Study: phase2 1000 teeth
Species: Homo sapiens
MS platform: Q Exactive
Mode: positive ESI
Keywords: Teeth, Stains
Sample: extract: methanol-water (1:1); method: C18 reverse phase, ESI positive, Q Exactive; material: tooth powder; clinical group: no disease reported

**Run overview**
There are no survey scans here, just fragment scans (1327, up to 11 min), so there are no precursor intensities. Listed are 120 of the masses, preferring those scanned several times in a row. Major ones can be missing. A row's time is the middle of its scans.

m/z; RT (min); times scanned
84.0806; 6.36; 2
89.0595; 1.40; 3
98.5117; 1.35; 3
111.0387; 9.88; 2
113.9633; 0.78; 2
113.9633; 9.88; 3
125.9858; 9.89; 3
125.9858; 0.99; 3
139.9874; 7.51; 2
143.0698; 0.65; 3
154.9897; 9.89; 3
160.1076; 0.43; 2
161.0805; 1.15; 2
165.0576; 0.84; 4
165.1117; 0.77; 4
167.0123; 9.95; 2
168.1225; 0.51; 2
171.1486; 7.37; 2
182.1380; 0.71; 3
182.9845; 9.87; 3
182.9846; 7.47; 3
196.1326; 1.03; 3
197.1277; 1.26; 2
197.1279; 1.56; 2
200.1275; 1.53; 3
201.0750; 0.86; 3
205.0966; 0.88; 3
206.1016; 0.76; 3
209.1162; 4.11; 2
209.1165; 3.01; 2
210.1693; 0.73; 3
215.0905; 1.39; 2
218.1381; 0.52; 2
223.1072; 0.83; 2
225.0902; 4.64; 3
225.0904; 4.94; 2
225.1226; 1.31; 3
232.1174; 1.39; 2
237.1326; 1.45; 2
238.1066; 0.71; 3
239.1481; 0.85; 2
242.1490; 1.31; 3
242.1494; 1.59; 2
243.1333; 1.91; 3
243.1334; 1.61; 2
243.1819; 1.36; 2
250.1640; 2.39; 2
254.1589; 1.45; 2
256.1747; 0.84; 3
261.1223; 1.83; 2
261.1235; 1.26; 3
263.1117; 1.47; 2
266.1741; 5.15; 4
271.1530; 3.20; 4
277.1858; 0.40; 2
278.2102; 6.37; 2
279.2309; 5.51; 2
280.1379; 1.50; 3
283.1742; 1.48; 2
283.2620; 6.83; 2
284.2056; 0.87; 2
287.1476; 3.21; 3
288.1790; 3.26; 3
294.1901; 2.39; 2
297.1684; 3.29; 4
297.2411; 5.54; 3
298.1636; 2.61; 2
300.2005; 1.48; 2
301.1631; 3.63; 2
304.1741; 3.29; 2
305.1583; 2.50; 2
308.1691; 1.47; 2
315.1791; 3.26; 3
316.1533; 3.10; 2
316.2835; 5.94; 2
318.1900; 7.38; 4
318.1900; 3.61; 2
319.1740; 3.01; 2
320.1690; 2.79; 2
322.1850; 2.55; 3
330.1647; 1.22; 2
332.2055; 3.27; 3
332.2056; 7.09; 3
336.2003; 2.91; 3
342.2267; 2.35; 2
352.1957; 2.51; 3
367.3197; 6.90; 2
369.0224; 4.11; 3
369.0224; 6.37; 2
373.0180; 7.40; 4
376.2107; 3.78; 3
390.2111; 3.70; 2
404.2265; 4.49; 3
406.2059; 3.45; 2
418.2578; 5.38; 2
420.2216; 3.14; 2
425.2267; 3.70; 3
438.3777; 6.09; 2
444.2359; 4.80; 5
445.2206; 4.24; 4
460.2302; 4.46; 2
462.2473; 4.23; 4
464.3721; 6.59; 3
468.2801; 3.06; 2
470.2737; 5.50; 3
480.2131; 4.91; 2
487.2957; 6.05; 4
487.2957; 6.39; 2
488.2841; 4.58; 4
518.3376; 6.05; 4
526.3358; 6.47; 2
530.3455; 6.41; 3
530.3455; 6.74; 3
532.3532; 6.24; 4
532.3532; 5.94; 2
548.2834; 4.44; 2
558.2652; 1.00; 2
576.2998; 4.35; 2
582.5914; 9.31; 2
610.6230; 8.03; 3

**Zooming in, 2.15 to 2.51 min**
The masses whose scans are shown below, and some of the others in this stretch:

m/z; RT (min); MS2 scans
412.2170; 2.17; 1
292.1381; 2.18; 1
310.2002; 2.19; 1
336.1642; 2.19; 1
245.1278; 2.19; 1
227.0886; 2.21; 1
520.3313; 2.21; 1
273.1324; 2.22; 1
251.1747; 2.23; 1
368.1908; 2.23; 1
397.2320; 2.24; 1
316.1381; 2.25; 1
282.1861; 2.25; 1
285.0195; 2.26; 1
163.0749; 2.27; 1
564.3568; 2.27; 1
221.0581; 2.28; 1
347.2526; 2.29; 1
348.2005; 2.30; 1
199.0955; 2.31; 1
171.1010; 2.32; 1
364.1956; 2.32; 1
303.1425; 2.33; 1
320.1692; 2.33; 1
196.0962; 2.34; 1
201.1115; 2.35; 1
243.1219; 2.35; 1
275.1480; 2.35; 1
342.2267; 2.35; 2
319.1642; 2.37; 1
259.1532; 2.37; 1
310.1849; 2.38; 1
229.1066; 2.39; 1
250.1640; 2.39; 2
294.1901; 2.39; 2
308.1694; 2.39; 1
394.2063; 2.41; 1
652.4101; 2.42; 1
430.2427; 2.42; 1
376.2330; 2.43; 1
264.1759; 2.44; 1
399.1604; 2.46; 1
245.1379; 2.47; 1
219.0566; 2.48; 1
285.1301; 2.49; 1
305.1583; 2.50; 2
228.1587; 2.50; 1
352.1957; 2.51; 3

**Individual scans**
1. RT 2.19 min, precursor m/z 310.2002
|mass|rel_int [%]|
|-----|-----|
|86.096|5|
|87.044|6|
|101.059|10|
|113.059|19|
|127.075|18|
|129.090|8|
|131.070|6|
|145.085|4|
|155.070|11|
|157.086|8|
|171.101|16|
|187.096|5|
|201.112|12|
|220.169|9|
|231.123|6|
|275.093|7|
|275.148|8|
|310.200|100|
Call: Level 4: C17H28NO4+.
Assigned peaks:
  m/z 310.200 precursor
  m/z 220.169 C14H22NO+ loss of C3H6O3
  m/z 201.112 C10H17O4+
  m/z 187.096 C9H15O4+
  m/z 171.101 C9H15O3+
  m/z 157.086 C8H13O3+
  m/z 155.070 C8H11O3+
  m/z 145.085 C7H13O3+
  m/z 131.070 C6H11O3+
  m/z 129.090 C7H13O2+
  m/z 127.075 C7H11O2+
  m/z 113.059 C6H9O2+
  m/z 101.059 C5H9O2+
  m/z 87.044 C4H7O2+
  m/z 86.096 C5H12N+

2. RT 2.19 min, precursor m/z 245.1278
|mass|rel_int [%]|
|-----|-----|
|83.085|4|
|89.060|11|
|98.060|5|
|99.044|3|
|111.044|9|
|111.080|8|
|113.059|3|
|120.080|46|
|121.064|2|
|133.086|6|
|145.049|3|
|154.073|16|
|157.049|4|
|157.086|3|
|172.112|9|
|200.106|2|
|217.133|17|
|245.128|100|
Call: C14H17N2O2+; most likely C14H16N2O2 as [M+H]+. No structure assigned. Confidence 0.93. Likely class: Carboxylic acids and derivatives.
Assigned peaks:
  m/z 245.128 precursor
  m/z 217.133 C13H17N2O+ loss of CO
  m/z 200.106 C13H14NO+ loss of CH3NO
  m/z 172.112 C12H14N+ loss of C2H3NO2
  m/z 154.073 C7H10N2O2+•
  m/z 121.064 C8H9O+
  m/z 120.080 C8H10N+
  m/z 113.059 C6H9O2+
  m/z 111.080 C7H11O+
  m/z 111.044 C6H7O2+
  m/z 99.044 C5H7O2+
  m/z 98.060 C5H8NO+
  m/z 83.085 C6H11+
Chance of each structure for C14H16N2O2 [M+H]+:
  cyclo(L-Phe-D-Pro), O=C1NC(Cc2ccccc2)C(=O)N2CCCC12: 0.45
  CC1CC2C(=O)NC(Cc3ccccc3)C(=O)N12 (in silico): 0.03
  not listed: 0.52

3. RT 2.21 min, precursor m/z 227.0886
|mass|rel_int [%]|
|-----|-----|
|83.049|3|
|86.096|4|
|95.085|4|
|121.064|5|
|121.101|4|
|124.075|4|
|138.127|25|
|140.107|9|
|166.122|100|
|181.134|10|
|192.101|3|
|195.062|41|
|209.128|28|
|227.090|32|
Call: Tentative composition C9H16NaO5+. This scan alone may not settle the call.

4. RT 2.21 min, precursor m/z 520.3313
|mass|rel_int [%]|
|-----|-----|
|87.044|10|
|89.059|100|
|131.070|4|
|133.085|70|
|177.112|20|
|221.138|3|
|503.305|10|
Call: [M+NH4]+, C22H46O12, OCCOCCOCCOCCOCCOCCOCCOCCOCCOCCOCCO, undecaethylene glycol [level 2].
Assigned peaks:
  m/z 503.305 C22H47O12+ loss of NH3
  m/z 221.138 C10H21O5+
  m/z 177.112 C8H17O4+
  m/z 133.085 C6H13O3+
  m/z 131.070 C6H11O3+
  m/z 89.059 C4H9O2+
  m/z 87.044 C4H7O2+

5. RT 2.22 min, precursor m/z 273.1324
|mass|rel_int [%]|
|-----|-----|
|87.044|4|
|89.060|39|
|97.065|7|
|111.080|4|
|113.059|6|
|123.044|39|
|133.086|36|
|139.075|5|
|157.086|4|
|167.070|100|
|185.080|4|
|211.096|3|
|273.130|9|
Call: Tentative composition C13H21O6+. Confidence 0.84.
Assigned peaks:
  m/z 273.130 precursor
  m/z 167.070 C9H11O3+
  m/z 139.075 C8H11O2+
  m/z 133.086 C6H13O3+
  m/z 123.044 C7H7O2+
  m/z 113.059 C6H9O2+
  m/z 97.065 C6H9O+
  m/z 89.060 C4H9O2+

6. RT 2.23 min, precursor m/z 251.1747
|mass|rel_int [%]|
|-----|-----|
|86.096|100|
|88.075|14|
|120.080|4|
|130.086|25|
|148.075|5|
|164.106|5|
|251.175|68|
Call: [M+H]+, C14H22N2O2, CC[N+]([O-])(CC)CC(=O)Nc1c(C)cccc1C, Lidocaine-N-Oxide [level 2].
Assigned peaks:
  m/z 251.175 precursor
  m/z 164.106 C10H14NO+ loss of C4H9NO
  m/z 148.075 C9H10NO+
  m/z 130.086 C6H12NO2+
  m/z 120.080 C8H10N+
  m/z 88.075 C4H10NO+
  m/z 86.096 C5H12N+

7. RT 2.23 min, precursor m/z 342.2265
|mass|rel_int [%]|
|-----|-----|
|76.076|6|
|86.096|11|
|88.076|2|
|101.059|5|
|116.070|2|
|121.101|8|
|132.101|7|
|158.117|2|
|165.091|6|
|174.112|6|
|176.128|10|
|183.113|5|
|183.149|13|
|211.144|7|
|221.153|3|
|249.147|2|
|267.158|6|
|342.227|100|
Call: Tentative composition C18H32NO5+. This spectrum alone may not be enough to confirm it. Confidence 0.62.
Assigned peaks:
  m/z 342.227 precursor
  m/z 267.158 C15H23O4+ loss of C3H9NO
  m/z 249.147 C15H21O3+
  m/z 221.153 C14H21O2+
  m/z 176.128 C8H18NO3+
  m/z 174.112 C8H16NO3+
  m/z 165.091 C10H13O2+
  m/z 158.117 C8H16NO2+
  m/z 132.101 C6H14NO2+
  m/z 121.101 C9H13+
  m/z 116.070 C5H10NO2+
  m/z 101.059 C5H9O2+
  m/z 88.076 C4H10NO+
  m/z 86.096 C5H12N+
  m/z 76.076 C3H10NO+

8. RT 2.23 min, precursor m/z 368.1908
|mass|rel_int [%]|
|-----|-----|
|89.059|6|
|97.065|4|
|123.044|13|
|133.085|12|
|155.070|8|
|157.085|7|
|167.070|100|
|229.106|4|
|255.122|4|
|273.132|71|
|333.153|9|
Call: C15H30NO9+; most likely C15H26O9 as [M+NH4]+. No structure assigned. This scan alone may not settle the call. Confidence 0.72.
Assigned peaks:
  m/z 333.153 C15H25O8+ loss of H2O + NH3
  m/z 273.132 C13H21O6+
  m/z 167.070 C9H11O3+
  m/z 157.085 C8H13O3+
  m/z 155.070 C8H11O3+
  m/z 133.085 C6H13O3+
  m/z 123.044 C7H7O2+
  m/z 89.059 C4H9O2+

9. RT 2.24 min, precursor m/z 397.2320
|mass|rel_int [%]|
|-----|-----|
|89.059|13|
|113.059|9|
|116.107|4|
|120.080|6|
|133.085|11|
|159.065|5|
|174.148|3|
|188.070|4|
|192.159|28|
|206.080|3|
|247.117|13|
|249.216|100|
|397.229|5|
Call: Tentative composition C20H33N2O6+. Confidence 0.55.
Assigned peaks:
  m/z 397.229 precursor
  m/z 249.216 C12H29N2O3+
  m/z 247.117 C11H19O6+
  m/z 192.159 C9H22NO3+
  m/z 188.070 C11H10NO2+
  m/z 159.065 C7H11O4+
  m/z 133.085 C6H13O3+
  m/z 120.080 C8H10N+
  m/z 113.059 C6H9O2+
  m/z 89.059 C4H9O2+

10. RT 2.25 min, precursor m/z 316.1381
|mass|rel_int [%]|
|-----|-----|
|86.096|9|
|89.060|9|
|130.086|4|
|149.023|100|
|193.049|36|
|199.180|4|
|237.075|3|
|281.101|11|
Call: C14H22NO7+; most likely C14H18O7 as [M+NH4]+. No structure assigned. Confidence 0.99.
Assigned peaks:
  m/z 281.101 C14H17O6+ loss of H2O + NH3
  m/z 149.023 C8H5O3+
  m/z 89.060 C4H9O2+
Chance of each structure for C14H18O7 [M+NH4]+:
  4-[2-[2-(2-hydroxyethoxy)ethoxy]ethoxycarbonyl]benzoic acid, O=C(O)c1ccc(C(=O)OCCOCCOCCO)cc1: 0.08
  2-[2-[2-(2-hydroxyethoxy)ethoxy]ethoxycarbonyl]benzoic acid, O=C(O)c1ccccc1C(=O)OCCOCCOCCO: 0.07
  O=C(OCCO)c1ccccc1C(=O)OCCOCCO (in silico): 0.04
  not listed: 0.81

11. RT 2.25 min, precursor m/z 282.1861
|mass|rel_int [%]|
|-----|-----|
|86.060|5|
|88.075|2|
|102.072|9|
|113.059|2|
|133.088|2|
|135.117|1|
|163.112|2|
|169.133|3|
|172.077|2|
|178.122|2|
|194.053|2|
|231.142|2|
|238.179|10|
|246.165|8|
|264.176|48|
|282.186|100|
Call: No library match. No confident formula. Neutral losses: H2O to 264.176, 2 H2O to 246.165. Low-mass fragments fit 86.060 C4H8NO+.

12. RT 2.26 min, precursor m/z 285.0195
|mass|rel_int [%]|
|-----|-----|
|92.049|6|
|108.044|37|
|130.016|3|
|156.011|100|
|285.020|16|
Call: [M+H]+ of Sulfachloropyridazine (C10H9ClN4O2S); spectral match. Nc1ccc(S(=O)(=O)Nc2ccc(Cl)nn2)cc1.
Assigned peaks:
  m/z 285.020 precursor
  m/z 156.011 C6H6NO2S+
  m/z 130.016 C4H5ClN3+
  m/z 108.044 C6H6NO+
  m/z 92.049 C6H6N+

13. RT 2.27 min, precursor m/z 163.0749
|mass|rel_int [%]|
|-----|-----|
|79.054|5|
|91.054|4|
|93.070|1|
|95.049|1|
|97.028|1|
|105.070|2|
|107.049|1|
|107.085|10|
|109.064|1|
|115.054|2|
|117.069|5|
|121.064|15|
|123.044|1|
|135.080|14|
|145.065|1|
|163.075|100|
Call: Composition C10H11O2+; not identified further. Confidence 1.00.
Assigned peaks:
  m/z 163.075 precursor
  m/z 145.065 C10H9O+ loss of H2O
  m/z 135.080 C9H11O+ loss of CO
  m/z 123.044 C7H7O2+ loss of C3H4
  m/z 121.064 C8H9O+ loss of C2H2O
  m/z 117.069 C9H9+ loss of CH2O2
  m/z 115.054 C9H7+ loss of CH4O2
  m/z 109.064 C7H9O+ loss of C3H2O
  m/z 107.085 C8H11+ loss of C2O2
  m/z 107.049 C7H7O+ loss of C3H4O
  m/z 105.070 C8H9+ loss of C2H2O2
  m/z 97.028 C5H5O2+ loss of C5H6
  m/z 95.049 C6H7O+ loss of C4H4O
  m/z 93.070 C7H9+ loss of C3H2O2
  m/z 91.054 C7H7+ loss of C3H4O2
  m/z 79.054 C6H7+ loss of C4H4O2

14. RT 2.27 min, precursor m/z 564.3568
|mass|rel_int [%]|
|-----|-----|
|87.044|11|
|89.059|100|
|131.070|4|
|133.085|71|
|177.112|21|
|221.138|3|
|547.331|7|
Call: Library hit: dodecaethylene glycol; C24H50O13; [M+NH4]+; OCCOCCOCCOCCOCCOCCOCCOCCOCCOCCOCCOCCO.
Assigned peaks:
  m/z 547.331 C24H51O13+ loss of NH3
  m/z 221.138 C10H21O5+
  m/z 177.112 C8H17O4+
  m/z 133.085 C6H13O3+
  m/z 131.070 C6H11O3+
  m/z 89.059 C4H9O2+
  m/z 87.044 C4H7O2+

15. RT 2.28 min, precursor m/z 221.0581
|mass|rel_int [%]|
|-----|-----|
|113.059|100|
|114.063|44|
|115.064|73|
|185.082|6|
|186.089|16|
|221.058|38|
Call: Composition C10H10ClN4+; not identified further. This scan alone may not settle the call. Some main peaks are unassigned, so the spectrum may be mixed.

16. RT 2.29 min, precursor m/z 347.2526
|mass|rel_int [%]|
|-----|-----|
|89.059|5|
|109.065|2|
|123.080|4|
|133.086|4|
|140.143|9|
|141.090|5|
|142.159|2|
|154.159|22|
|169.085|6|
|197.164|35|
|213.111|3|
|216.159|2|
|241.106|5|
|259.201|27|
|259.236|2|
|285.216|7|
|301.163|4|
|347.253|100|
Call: Tentative composition C17H35N2O5+. This scan alone may not settle the call. Confidence 0.71.
Assigned peaks:
  m/z 347.253 precursor
  m/z 285.216 C15H29N2O3+ loss of C2H6O2
  m/z 259.201 C13H27N2O3+ loss of C4H8O2
  m/z 216.159 C11H22NO3+
  m/z 197.164 C11H21N2O+
  m/z 169.085 C9H13O3+
  m/z 154.159 C10H20N+
  m/z 142.159 C9H20N+
  m/z 141.090 C8H13O2+
  m/z 140.143 C9H18N+
  m/z 123.080 C8H11O+
  m/z 109.065 C7H9O+

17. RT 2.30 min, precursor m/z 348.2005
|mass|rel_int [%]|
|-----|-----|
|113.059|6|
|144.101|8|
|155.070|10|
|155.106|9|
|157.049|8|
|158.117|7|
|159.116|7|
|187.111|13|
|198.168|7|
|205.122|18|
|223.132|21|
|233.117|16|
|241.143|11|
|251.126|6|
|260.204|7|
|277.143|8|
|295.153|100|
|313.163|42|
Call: C16H30NO7+; most likely C16H26O7 as [M+NH4]+. No structure assigned. Confidence 0.99.
Assigned peaks:
  m/z 313.163 C16H25O6+ loss of H2O + NH3
  m/z 295.153 C16H23O5+ loss of 2 H2O + NH3
  m/z 277.143 C16H21O4+
  m/z 251.126 C14H19O4+
  m/z 241.143 C13H21O4+
  m/z 233.117 C14H17O3+
  m/z 223.132 C13H19O3+
  m/z 205.122 C13H17O2+
  m/z 187.111 C13H15O+
  m/z 159.116 C12H15+
  m/z 158.117 C8H16NO2+
  m/z 157.049 C7H9O4+
  m/z 155.106 C9H15O2+
  m/z 155.070 C8H11O3+
  m/z 113.059 C6H9O2+

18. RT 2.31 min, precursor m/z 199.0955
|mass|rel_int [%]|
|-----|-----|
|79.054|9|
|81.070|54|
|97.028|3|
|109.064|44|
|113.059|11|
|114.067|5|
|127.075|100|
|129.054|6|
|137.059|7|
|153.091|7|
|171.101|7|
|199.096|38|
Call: Composition C10H15O4+; not identified further. Confidence 1.00.
Assigned peaks:
  m/z 199.096 precursor
  m/z 171.101 C9H15O3+ loss of CO
  m/z 153.091 C9H13O2+ loss of CH2O2
  m/z 137.059 C8H9O2+ loss of C2H6O2
  m/z 129.054 C6H9O3+ loss of C4H6O
  m/z 127.075 C7H11O2+ loss of C3H4O2
  m/z 113.059 C6H9O2+ loss of C4H6O2
  m/z 109.064 C7H9O+ loss of C3H6O3
  m/z 81.070 C6H9+
  m/z 79.054 C6H7+

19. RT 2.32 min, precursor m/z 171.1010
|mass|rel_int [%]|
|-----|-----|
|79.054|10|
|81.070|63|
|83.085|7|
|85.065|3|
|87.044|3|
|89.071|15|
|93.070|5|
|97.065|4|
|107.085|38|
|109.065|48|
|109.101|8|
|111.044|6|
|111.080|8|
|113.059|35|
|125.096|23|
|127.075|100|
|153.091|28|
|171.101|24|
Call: Composition C9H15O3+; not identified further. Confidence 1.00.
Assigned peaks:
  m/z 171.101 precursor
  m/z 153.091 C9H13O2+ loss of H2O
  m/z 127.075 C7H11O2+ loss of C2H4O
  m/z 125.096 C8H13O+ loss of CH2O2
  m/z 113.059 C6H9O2+ loss of C3H6O
  m/z 111.080 C7H11O+ loss of C2H4O2
  m/z 111.044 C6H7O2+ loss of C3H8O
  m/z 109.101 C8H13+ loss of CH2O3
  m/z 109.065 C7H9O+ loss of C2H6O2
  m/z 107.085 C8H11+ loss of CH2O2 + H2O
  m/z 93.070 C7H9+ loss of C2H6O3
  m/z 83.085 C6H11+ loss of C3H4O3
  m/z 81.070 C6H9+ loss of C3H6O3
  m/z 79.054 C6H7+ loss of C3H8O3

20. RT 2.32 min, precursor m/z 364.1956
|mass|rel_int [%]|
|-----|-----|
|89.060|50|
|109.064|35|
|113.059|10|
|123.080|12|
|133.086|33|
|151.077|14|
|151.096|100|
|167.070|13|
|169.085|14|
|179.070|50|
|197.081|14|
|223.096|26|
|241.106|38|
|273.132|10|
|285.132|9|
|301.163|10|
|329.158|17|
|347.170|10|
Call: C16H30NO8+; most likely C16H26O8 as [M+NH4]+. No structure assigned. Confidence 0.76.
Assigned peaks:
  m/z 347.170 C16H27O8+ loss of NH3
  m/z 329.158 C16H25O7+ loss of H2O + NH3
  m/z 301.163 C15H25O6+ loss of CH5NO2
  m/z 285.132 C14H21O6+
  m/z 273.132 C13H21O6+ loss of C3H9NO2
  m/z 197.081 C10H13O4+
  m/z 179.070 C10H11O3+
  m/z 169.085 C9H13O3+
  m/z 167.070 C9H11O3+
  m/z 151.096 C6H15O4+
  m/z 133.086 C6H13O3+
  m/z 123.080 C8H11O+
  m/z 113.059 C6H9O2+
  m/z 109.064 C7H9O+
  m/z 89.060 C4H9O2+

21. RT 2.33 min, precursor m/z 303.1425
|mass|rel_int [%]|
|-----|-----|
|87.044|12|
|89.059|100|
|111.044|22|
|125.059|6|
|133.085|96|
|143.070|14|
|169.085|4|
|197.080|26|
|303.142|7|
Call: Tentative composition C14H23O7+. Confidence 0.53.
Assigned peaks:
  m/z 303.142 precursor
  m/z 197.080 C10H13O4+
  m/z 143.070 C7H11O3+
  m/z 133.085 C6H13O3+
  m/z 125.059 C7H9O2+
  m/z 111.044 C6H7O2+
  m/z 89.059 C4H9O2+
  m/z 87.044 C4H7O2+

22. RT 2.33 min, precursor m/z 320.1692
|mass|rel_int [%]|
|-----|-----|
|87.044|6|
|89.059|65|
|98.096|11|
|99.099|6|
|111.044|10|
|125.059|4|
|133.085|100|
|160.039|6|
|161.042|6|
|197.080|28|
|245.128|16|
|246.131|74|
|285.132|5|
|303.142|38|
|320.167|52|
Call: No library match. No confident formula. Neutral losses: NH3 to 303.142. Low-mass fragments fit 133.085 C6H13O3+, 111.044 C6H7O2+, 98.096 C6H12N+, 89.059 C4H9O2+, 87.044 C4H7O2+. Often a marker: 133.085 (polyethylene glycol unit), 89.059 (polyethylene glycol unit); isomers are possible.

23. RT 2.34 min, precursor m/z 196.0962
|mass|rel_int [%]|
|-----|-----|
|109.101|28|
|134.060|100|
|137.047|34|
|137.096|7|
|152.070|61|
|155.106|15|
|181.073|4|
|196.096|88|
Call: Likely 2-hydroxyethyl 4-(methylamino)benzoate, CNc1ccc(C(=O)OCCO)cc1 (C10H13NO3, [M+H]+). Confidence 0.80. Likely class: Benzene and substituted derivatives.
Assigned peaks:
  m/z 196.096 precursor
  m/z 152.070 C8H10NO2+ loss of C2H4O
  m/z 137.096 C9H13O+ loss of CHNO2
  m/z 137.047 C7H7NO2+•
  m/z 134.060 C8H8NO+ loss of C2H6O2
  m/z 109.101 C8H13+ loss of C2HNO3
Chance of each structure for C10H13NO3 [M+H]+:
  2-hydroxyethyl 4-(methylamino)benzoate, CNc1ccc(C(=O)OCCO)cc1: 0.80
  not listed: 0.20

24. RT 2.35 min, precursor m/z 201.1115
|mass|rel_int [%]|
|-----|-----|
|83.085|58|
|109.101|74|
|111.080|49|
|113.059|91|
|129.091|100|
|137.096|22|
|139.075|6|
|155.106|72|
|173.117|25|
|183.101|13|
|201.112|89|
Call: Composition C10H17O4+; not identified further. Confidence 1.00.
Assigned peaks:
  m/z 201.112 precursor
  m/z 183.101 C10H15O3+ loss of H2O
  m/z 173.117 C9H17O3+ loss of CO
  m/z 155.106 C9H15O2+ loss of CH2O2
  m/z 139.075 C8H11O2+ loss of C2H6O2
  m/z 137.096 C9H13O+ loss of CH2O2 + H2O
  m/z 129.091 C7H13O2+ loss of C3H4O2
  m/z 113.059 C6H9O2+ loss of C4H8O2
  m/z 111.080 C7H11O+ loss of C3H6O3
  m/z 109.101 C8H13+ loss of C2H4O4
  m/z 83.085 C6H11+

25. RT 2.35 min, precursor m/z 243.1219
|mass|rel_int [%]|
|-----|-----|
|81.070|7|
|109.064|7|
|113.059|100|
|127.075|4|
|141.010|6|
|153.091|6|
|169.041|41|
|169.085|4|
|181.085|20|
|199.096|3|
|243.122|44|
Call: Tentative composition C12H19O5+. Confidence 0.88.
Assigned peaks:
  m/z 243.122 precursor
  m/z 181.085 C10H13O3+ loss of C2H6O2
  m/z 169.085 C9H13O3+ loss of C3H6O2
  m/z 153.091 C9H13O2+ loss of C3H6O3
  m/z 113.059 C6H9O2+
  m/z 109.064 C7H9O+
  m/z 81.070 C6H9+

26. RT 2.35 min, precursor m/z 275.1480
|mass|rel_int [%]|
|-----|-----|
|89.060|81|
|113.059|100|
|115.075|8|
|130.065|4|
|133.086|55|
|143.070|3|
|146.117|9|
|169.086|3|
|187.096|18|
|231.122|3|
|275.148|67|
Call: Composition C13H23O6+; not identified further. Confidence 0.94.
Assigned peaks:
  m/z 275.148 precursor
  m/z 187.096 C9H15O4+ loss of C4H8O2
  m/z 133.086 C6H13O3+
  m/z 115.075 C6H11O2+
  m/z 113.059 C6H9O2+
  m/z 89.060 C4H9O2+

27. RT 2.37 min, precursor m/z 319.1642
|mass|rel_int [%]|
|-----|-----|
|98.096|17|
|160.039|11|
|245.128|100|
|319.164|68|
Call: C17H23N2O4+; most likely C17H22N2O4 as [M+H]+. No structure assigned. Confidence 0.71.
Assigned peaks:
  m/z 319.164 precursor
  m/z 245.128 C14H17N2O2+ loss of C3H6O2
  m/z 160.039 C9H6NO2+
  m/z 98.096 C6H12N+

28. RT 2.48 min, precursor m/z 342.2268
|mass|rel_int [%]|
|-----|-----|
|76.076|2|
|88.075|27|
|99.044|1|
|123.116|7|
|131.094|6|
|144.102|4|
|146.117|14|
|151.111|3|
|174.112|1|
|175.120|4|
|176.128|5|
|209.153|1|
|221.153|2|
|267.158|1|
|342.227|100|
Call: Tentative composition C18H32NO5+. This ion alone may not settle the call. Confidence 0.63.
Assigned peaks:
  m/z 342.227 precursor
  m/z 221.153 C14H21O2+
  m/z 176.128 C8H18NO3+
  m/z 151.111 C10H15O+
  m/z 146.117 C7H16NO2+
  m/z 144.102 C7H14NO2+
  m/z 123.116 C9H15+
  m/z 99.044 C5H7O2+
  m/z 88.075 C4H10NO+
  m/z 76.076 C3H10NO+

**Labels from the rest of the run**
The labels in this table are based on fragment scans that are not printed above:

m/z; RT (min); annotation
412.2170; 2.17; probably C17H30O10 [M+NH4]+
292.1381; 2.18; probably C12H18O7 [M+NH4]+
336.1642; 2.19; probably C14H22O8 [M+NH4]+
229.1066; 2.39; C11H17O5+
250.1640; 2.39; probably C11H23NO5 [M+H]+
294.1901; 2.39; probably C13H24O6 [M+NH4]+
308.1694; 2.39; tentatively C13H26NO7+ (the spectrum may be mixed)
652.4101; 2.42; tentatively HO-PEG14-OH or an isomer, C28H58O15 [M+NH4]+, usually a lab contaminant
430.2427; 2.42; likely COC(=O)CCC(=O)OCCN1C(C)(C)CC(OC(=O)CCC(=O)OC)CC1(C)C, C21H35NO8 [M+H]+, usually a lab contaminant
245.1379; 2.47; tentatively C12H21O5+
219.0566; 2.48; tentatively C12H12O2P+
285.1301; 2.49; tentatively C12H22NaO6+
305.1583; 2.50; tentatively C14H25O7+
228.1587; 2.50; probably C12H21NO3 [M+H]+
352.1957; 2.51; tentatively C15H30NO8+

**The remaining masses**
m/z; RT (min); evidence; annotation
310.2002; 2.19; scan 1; C17H28NO4+
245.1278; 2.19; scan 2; probably C14H16N2O2 [M+H]+
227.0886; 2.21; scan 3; tentatively C9H16NaO5+
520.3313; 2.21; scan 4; putatively undecaethylene glycol, C22H46O12 [M+NH4]+, usually a lab contaminant
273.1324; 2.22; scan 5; tentatively C13H21O6+
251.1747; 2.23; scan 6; putatively Lidocaine-N-Oxide, C14H22N2O2 [M+H]+
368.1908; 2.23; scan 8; probably C15H26O9 [M+NH4]+
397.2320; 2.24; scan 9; tentatively C20H33N2O6+
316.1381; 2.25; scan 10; probably C14H18O7 [M+NH4]+
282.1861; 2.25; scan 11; unassigned
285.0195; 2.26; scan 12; putatively Sulfachloropyridazine, C10H9ClN4O2S [M+H]+, often an added standard
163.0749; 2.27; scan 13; C10H11O2+
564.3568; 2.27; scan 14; putatively dodecaethylene glycol, C24H50O13 [M+NH4]+, usually a lab contaminant
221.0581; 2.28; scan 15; probably C10H10ClN4+ (the spectrum may be mixed)
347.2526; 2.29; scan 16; tentatively C17H35N2O5+
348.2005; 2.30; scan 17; probably C16H26O7 [M+NH4]+
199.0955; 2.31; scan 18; C10H15O4+
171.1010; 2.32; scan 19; C9H15O3+
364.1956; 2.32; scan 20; probably C16H26O8 [M+NH4]+
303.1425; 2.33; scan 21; tentatively C14H23O7+
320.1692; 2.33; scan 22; unassigned
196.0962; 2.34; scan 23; likely 2-hydroxyethyl 4-(methylamino)benzoate, C10H13NO3 [M+H]+
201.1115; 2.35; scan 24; C10H17O4+
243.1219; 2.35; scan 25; tentatively C12H19O5+
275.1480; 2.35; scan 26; C13H23O6+
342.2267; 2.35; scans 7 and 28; tentatively C18H32NO5+
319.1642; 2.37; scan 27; probably C17H22N2O4 [M+H]+
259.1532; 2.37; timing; probably [M+H-H2O]+ of the molecule that gives 294.1901 (C13H24O6)
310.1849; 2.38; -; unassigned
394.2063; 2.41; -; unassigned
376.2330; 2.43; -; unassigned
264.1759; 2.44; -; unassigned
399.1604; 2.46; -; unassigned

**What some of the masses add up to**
- At 2.39 min, 2 masses probably come from one molecule, C13H24O6: 294.1901 [M+NH4]+ and 259.1532 [M+H-H2O]+.